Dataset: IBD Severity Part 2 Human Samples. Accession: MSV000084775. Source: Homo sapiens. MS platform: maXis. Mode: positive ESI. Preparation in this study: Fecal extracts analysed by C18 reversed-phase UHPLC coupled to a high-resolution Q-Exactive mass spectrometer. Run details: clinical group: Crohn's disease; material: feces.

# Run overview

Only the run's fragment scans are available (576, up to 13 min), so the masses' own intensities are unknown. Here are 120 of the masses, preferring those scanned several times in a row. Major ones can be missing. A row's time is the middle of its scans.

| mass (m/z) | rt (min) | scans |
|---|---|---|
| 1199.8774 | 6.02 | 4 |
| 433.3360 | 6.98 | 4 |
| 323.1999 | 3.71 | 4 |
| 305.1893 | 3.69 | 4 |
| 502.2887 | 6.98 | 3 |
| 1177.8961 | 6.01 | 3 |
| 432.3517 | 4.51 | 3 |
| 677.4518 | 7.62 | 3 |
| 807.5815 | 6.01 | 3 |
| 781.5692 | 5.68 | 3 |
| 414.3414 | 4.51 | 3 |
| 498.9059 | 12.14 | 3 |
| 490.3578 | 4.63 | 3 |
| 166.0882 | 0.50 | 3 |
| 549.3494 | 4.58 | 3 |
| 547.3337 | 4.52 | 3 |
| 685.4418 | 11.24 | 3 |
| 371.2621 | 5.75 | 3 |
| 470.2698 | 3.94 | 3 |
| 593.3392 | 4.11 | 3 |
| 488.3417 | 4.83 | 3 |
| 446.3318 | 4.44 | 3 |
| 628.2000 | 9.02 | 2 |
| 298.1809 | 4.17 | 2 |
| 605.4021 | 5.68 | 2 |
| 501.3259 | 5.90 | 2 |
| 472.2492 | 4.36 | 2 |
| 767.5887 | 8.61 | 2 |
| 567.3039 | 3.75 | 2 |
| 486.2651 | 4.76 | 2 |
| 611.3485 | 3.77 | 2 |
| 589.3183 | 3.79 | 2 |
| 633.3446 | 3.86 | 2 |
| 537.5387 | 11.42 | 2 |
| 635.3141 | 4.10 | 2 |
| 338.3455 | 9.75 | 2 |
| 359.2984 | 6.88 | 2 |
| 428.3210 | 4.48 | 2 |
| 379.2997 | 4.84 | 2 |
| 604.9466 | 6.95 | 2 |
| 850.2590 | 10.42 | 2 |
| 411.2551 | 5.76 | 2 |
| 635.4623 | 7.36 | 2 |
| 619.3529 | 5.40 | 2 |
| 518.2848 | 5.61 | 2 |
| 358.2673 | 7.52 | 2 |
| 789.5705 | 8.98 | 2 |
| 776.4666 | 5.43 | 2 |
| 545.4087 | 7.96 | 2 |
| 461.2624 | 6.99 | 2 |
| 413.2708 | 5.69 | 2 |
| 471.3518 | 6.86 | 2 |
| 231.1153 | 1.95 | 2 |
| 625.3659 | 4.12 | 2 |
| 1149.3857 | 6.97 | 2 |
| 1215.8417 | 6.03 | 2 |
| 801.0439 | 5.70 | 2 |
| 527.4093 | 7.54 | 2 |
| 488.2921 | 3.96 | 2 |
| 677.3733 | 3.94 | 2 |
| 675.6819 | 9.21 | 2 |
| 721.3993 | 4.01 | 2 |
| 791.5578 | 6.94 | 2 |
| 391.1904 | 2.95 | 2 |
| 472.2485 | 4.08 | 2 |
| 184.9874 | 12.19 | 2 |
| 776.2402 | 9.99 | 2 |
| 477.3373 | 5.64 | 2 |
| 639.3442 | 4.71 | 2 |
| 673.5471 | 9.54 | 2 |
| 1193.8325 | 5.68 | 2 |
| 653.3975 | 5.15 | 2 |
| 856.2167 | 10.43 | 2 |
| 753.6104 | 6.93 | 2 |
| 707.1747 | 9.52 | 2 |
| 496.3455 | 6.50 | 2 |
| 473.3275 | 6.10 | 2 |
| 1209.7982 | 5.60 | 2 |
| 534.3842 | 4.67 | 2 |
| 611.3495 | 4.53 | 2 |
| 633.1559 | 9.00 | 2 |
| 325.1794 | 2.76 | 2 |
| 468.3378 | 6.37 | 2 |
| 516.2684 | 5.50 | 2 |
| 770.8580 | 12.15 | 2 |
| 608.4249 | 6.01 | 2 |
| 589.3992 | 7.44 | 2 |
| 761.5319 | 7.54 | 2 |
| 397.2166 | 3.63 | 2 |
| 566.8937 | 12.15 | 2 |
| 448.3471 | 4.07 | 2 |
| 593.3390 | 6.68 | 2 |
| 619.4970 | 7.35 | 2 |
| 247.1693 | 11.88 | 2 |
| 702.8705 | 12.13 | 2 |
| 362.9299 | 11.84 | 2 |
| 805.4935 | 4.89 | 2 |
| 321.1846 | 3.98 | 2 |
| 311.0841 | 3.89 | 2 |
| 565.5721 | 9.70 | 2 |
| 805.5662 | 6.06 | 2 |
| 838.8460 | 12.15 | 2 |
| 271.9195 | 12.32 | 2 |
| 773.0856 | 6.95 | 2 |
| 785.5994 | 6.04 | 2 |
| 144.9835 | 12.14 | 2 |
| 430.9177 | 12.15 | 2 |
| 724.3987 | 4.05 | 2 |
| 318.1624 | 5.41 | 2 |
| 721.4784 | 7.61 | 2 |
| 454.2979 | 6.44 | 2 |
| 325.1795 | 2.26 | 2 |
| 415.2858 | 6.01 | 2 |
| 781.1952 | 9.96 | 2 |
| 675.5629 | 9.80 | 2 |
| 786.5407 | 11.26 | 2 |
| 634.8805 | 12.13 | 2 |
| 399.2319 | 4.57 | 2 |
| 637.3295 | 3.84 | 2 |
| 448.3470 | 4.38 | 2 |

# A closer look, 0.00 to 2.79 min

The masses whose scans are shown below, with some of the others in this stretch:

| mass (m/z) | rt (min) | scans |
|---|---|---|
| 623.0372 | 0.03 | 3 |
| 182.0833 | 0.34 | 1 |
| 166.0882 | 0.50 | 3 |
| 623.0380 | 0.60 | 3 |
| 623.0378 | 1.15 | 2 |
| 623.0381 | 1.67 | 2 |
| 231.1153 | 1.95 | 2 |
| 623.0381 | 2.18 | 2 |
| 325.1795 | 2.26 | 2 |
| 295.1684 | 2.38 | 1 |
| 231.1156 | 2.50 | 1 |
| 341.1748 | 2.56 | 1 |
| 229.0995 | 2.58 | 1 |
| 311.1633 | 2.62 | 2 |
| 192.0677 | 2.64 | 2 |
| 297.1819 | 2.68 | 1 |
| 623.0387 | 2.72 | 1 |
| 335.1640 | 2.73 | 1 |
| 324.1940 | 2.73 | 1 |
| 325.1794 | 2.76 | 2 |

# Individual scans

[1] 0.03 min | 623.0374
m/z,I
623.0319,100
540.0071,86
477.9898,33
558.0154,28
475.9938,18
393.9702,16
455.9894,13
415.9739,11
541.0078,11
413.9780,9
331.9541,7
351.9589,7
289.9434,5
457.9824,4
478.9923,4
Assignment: Reads as inorganic or metal-containing ion. A better scan would help confirm this.

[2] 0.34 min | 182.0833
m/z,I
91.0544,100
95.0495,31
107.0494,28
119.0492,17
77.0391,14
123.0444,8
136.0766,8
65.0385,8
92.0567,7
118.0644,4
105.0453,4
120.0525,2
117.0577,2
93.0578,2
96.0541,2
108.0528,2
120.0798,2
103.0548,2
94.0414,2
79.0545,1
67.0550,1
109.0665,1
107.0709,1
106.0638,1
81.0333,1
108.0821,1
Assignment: Composition C9H12NO3+; not identified further. Class: Carboxylic acids and derivatives.
Peak assignments: 65.0385: C5H5+ | 77.0391: C6H5+ | 91.0544: C7H7+ | 95.0495: C6H7O+ | 107.0494: C7H7O+ | 118.0644: C8H8N+ | 119.0492: C8H7O+ | 123.0444: C7H7O2+ | 136.0766: C8H10NO+

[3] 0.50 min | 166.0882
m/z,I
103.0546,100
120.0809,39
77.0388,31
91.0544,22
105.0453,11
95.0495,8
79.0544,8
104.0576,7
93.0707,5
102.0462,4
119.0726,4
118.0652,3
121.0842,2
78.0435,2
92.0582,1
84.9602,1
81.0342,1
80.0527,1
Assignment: [M+H]+ of C9H11NO2; best candidate, uncertain: Phenylalanine, NC(Cc1ccccc1)C(=O)O.
Structure candidates for C9H11NO2 [M+H]+, most likely first: Phenylalanine, NC(Cc1ccccc1)C(=O)O: 0.67 | something else: 0.33
Peak assignments: 77.0388: C6H5+ | 79.0544: C6H7+ | 91.0544: C7H7+ | 93.0707: C7H9+ | 95.0495: C6H7O+ | 103.0546: C8H7+ | 120.0809: C8H10N+

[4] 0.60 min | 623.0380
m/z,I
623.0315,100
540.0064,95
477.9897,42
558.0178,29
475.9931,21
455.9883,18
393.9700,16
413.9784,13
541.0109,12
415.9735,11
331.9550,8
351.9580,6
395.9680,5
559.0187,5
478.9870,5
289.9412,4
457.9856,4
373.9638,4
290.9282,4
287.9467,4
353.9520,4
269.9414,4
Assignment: Reads as inorganic or metal-containing ion. A better scan would help confirm this.

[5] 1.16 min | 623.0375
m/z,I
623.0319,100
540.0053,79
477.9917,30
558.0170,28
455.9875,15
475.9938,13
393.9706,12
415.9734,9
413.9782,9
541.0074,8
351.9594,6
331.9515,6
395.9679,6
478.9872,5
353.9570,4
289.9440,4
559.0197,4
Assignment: Reads as inorganic or metal-containing ion. A better scan would help confirm this.

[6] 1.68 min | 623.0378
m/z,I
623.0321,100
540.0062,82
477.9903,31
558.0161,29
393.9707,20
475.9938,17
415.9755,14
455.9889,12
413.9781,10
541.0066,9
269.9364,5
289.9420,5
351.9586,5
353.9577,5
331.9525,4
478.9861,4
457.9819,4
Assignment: Reads as inorganic or metal-containing ion. A better scan would help confirm this.

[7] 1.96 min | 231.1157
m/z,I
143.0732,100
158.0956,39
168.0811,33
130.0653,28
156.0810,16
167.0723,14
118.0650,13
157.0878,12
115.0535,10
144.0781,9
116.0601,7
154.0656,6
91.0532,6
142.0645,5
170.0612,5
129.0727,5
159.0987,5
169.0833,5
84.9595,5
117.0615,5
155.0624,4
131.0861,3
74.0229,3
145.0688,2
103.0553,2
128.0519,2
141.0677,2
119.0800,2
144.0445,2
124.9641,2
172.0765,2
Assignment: [M+H]+ of C13H14N2O2; best candidate, uncertain: Tetrahydroharman-3-carboxylic acid, CC1NC(C(=O)O)Cc2c1[nH]c1ccccc21. A better scan would help confirm this.
Structure candidates for C13H14N2O2 [M+H]+, most likely first: Tetrahydroharman-3-carboxylic acid, CC1NC(C(=O)O)Cc2c1[nH]c1ccccc21: 0.50 | something else: 0.50
Peak assignments: 91.0532: C7H7+ | 115.0535: C9H7+ | 118.0650: C8H8N+ | 130.0653: C9H8N+ | 142.0645: C10H8N+ | 154.0656: C11H8N+ | 156.0810: C11H10N+ | 158.0956: C11H12N+ | 168.0811: C12H10N+ | 170.0612: C11H8NO+

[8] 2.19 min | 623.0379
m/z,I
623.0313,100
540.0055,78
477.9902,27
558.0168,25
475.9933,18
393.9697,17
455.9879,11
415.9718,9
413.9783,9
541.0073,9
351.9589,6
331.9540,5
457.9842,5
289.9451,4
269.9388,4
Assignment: Reads as inorganic or metal-containing ion. A better scan would help confirm this.

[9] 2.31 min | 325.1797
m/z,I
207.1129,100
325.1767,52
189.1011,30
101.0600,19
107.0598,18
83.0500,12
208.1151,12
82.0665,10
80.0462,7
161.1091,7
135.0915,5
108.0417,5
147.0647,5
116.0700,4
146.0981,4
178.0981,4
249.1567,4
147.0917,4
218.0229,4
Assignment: Ion formula probably C16H25N2O5+.
Peak assignments: 82.0665: C5H8N+ | 83.0500: C5H7O+ | 101.0600: C5H9O2+ | 107.0598: C6H7N2+ | 116.0700: C5H10NO2+ | 135.0915: C8H11N2+ | 147.0647: C6H11O4+ | 189.1011: C11H13N2O+ | 207.1129: C11H15N2O2+ | 249.1567: C14H21N2O2+ | 325.1767: precursor

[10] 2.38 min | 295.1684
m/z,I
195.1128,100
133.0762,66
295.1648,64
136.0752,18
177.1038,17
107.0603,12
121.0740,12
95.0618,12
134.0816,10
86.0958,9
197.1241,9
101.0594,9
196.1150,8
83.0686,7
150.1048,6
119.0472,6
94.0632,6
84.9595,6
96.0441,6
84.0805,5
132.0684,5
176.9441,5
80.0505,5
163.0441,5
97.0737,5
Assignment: Ion formula probably C15H23N2O4+.
Peak assignments: 80.0505: C5H6N+ | 84.0805: C5H10N+ | 86.0958: C5H12N+ | 94.0632: C6H8N+ | 96.0441: C5H6NO+ | 97.0737: C5H9N2+ | 101.0594: C5H9O2+ | 107.0603: C6H7N2+ | 119.0472: C8H7O+ | 121.0740: C7H9N2+ | 133.0762: C8H9N2+ | 136.0752: C8H10NO+ | 195.1128: C10H15N2O2+ | 295.1648: precursor

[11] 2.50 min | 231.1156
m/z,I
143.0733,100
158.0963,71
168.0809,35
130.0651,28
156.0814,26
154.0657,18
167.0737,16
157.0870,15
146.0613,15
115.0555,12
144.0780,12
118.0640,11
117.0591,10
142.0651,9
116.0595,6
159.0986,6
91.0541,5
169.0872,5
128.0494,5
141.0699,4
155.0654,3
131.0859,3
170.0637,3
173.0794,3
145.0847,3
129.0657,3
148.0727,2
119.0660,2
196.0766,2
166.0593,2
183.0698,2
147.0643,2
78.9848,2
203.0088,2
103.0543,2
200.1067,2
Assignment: Tentatively Tetrahydroharman-3-carboxylic acid, CC1NC(C(=O)O)Cc2c1[nH]c1ccccc21 or a related isomer (C13H14N2O2, [M+H]+). A better scan would help confirm this.
Structure candidates for C13H14N2O2 [M+H]+, most likely first: Tetrahydroharman-3-carboxylic acid, CC1NC(C(=O)O)Cc2c1[nH]c1ccccc21: 0.46 | something else: 0.54
Peak assignments: 91.0541: C7H7+ | 115.0555: C9H7+ | 118.0640: C8H8N+ | 128.0494: C9H6N+ | 130.0651: C9H8N+ | 142.0651: C10H8N+ | 154.0657: C11H8N+ | 156.0814: C11H10N+ | 158.0963: C11H12N+ | 168.0809: C12H10N+

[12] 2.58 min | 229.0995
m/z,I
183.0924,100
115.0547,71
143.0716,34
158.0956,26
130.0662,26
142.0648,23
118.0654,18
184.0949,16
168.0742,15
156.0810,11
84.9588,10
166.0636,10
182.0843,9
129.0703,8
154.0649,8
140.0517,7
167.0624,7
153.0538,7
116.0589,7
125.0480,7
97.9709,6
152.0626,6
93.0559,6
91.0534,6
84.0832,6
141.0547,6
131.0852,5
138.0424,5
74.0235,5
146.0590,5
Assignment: Composition C13H13N2O2+; not identified further.
Peak assignments: 74.0235: C2H4NO2+ | 91.0534: C7H7+ | 115.0547: C9H7+ | 118.0654: C8H8N+ | 129.0703: C10H9+ | 130.0662: C9H8N+ | 131.0852: C10H11+ | 142.0648: C10H8N+ | 146.0590: C9H8NO+ | 154.0649: C11H8N+ | 156.0810: C11H10N+ | 158.0956: C11H12N+ | 166.0636: C12H8N+ | 183.0924: C12H11N2+

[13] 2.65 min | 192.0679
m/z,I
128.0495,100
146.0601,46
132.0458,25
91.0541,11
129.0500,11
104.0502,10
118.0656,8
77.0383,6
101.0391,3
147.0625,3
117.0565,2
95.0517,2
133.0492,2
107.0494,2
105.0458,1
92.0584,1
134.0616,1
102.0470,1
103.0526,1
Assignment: Reads as calcium adduct ion (CaC7H12N4+).

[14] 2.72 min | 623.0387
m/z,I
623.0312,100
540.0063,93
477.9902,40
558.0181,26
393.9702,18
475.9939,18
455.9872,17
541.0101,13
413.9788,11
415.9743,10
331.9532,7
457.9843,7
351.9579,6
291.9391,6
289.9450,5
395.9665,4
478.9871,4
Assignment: Reads as inorganic or metal-containing ion. A better scan would help confirm this.

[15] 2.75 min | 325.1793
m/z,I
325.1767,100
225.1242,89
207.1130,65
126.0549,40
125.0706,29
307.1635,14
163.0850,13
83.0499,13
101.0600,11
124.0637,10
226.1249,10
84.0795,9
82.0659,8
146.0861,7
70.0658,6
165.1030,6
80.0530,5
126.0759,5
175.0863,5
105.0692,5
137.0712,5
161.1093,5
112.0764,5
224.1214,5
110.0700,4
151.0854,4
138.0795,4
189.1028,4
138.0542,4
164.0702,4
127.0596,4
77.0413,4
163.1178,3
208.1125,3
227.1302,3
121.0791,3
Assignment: Likely formula C16H24N2O5 ([M+H]+, ion C16H25N2O5+).
Peak assignments: 70.0658: C4H8N+ | 82.0659: C5H8N+ | 83.0499: C5H7O+ | 84.0795: C5H10N+ | 101.0600: C5H9O2+ | 105.0692: C8H9+ | 112.0764: C6H10NO+ | 125.0706: C6H9N2O+ | 126.0549: C6H8NO2+ | 137.0712: C7H9N2O+ | 138.0542: C7H8NO2+ | 151.0854: C8H11N2O+ | 163.0850: C9H11N2O+ | 164.0702: C9H10NO2+ | 165.1030: C9H13N2O+ | 175.0863: C10H11N2O+ | 189.1028: C11H13N2O+ | 207.1130: C11H15N2O2+ | 225.1242: C11H17N2O3+ | 307.1635: C16H23N2O4+ | 325.1767: precursor

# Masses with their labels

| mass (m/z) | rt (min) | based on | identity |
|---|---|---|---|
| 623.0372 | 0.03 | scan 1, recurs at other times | probably an inorganic or metal-containing ion (perhaps background, or a peak's tail) |
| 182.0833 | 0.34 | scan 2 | C9H12NO3+ |
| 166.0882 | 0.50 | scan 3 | tentatively Phenylalanine, C9H11NO2 [M+H]+ |
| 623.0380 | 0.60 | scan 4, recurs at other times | probably an inorganic or metal-containing ion (perhaps background, or a peak's tail) |
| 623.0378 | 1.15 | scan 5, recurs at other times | probably an inorganic or metal-containing ion (perhaps background, or a peak's tail) |
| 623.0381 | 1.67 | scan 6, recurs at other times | probably an inorganic or metal-containing ion (perhaps background, or a peak's tail) |
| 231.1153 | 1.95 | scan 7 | tentatively Tetrahydroharman-3-carboxylic acid, C13H14N2O2 [M+H]+ |
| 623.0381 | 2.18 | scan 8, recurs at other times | probably an inorganic or metal-containing ion (perhaps background, or a peak's tail) |
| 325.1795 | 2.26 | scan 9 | tentatively C16H25N2O5+ |
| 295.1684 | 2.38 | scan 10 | tentatively C15H23N2O4+ |
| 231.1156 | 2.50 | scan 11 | tentatively Tetrahydroharman-3-carboxylic acid or an isomer, C13H14N2O2 [M+H]+ |
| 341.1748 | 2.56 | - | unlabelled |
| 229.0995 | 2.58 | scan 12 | C13H13N2O2+ |
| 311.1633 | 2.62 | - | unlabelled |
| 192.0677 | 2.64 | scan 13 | probably a calcium adduct ion |
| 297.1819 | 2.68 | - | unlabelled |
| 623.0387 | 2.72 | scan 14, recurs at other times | probably an inorganic or metal-containing ion (perhaps background, or a peak's tail) |
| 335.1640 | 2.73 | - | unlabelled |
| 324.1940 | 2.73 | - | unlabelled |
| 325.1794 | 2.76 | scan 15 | probably C16H24N2O5 [M+H]+ |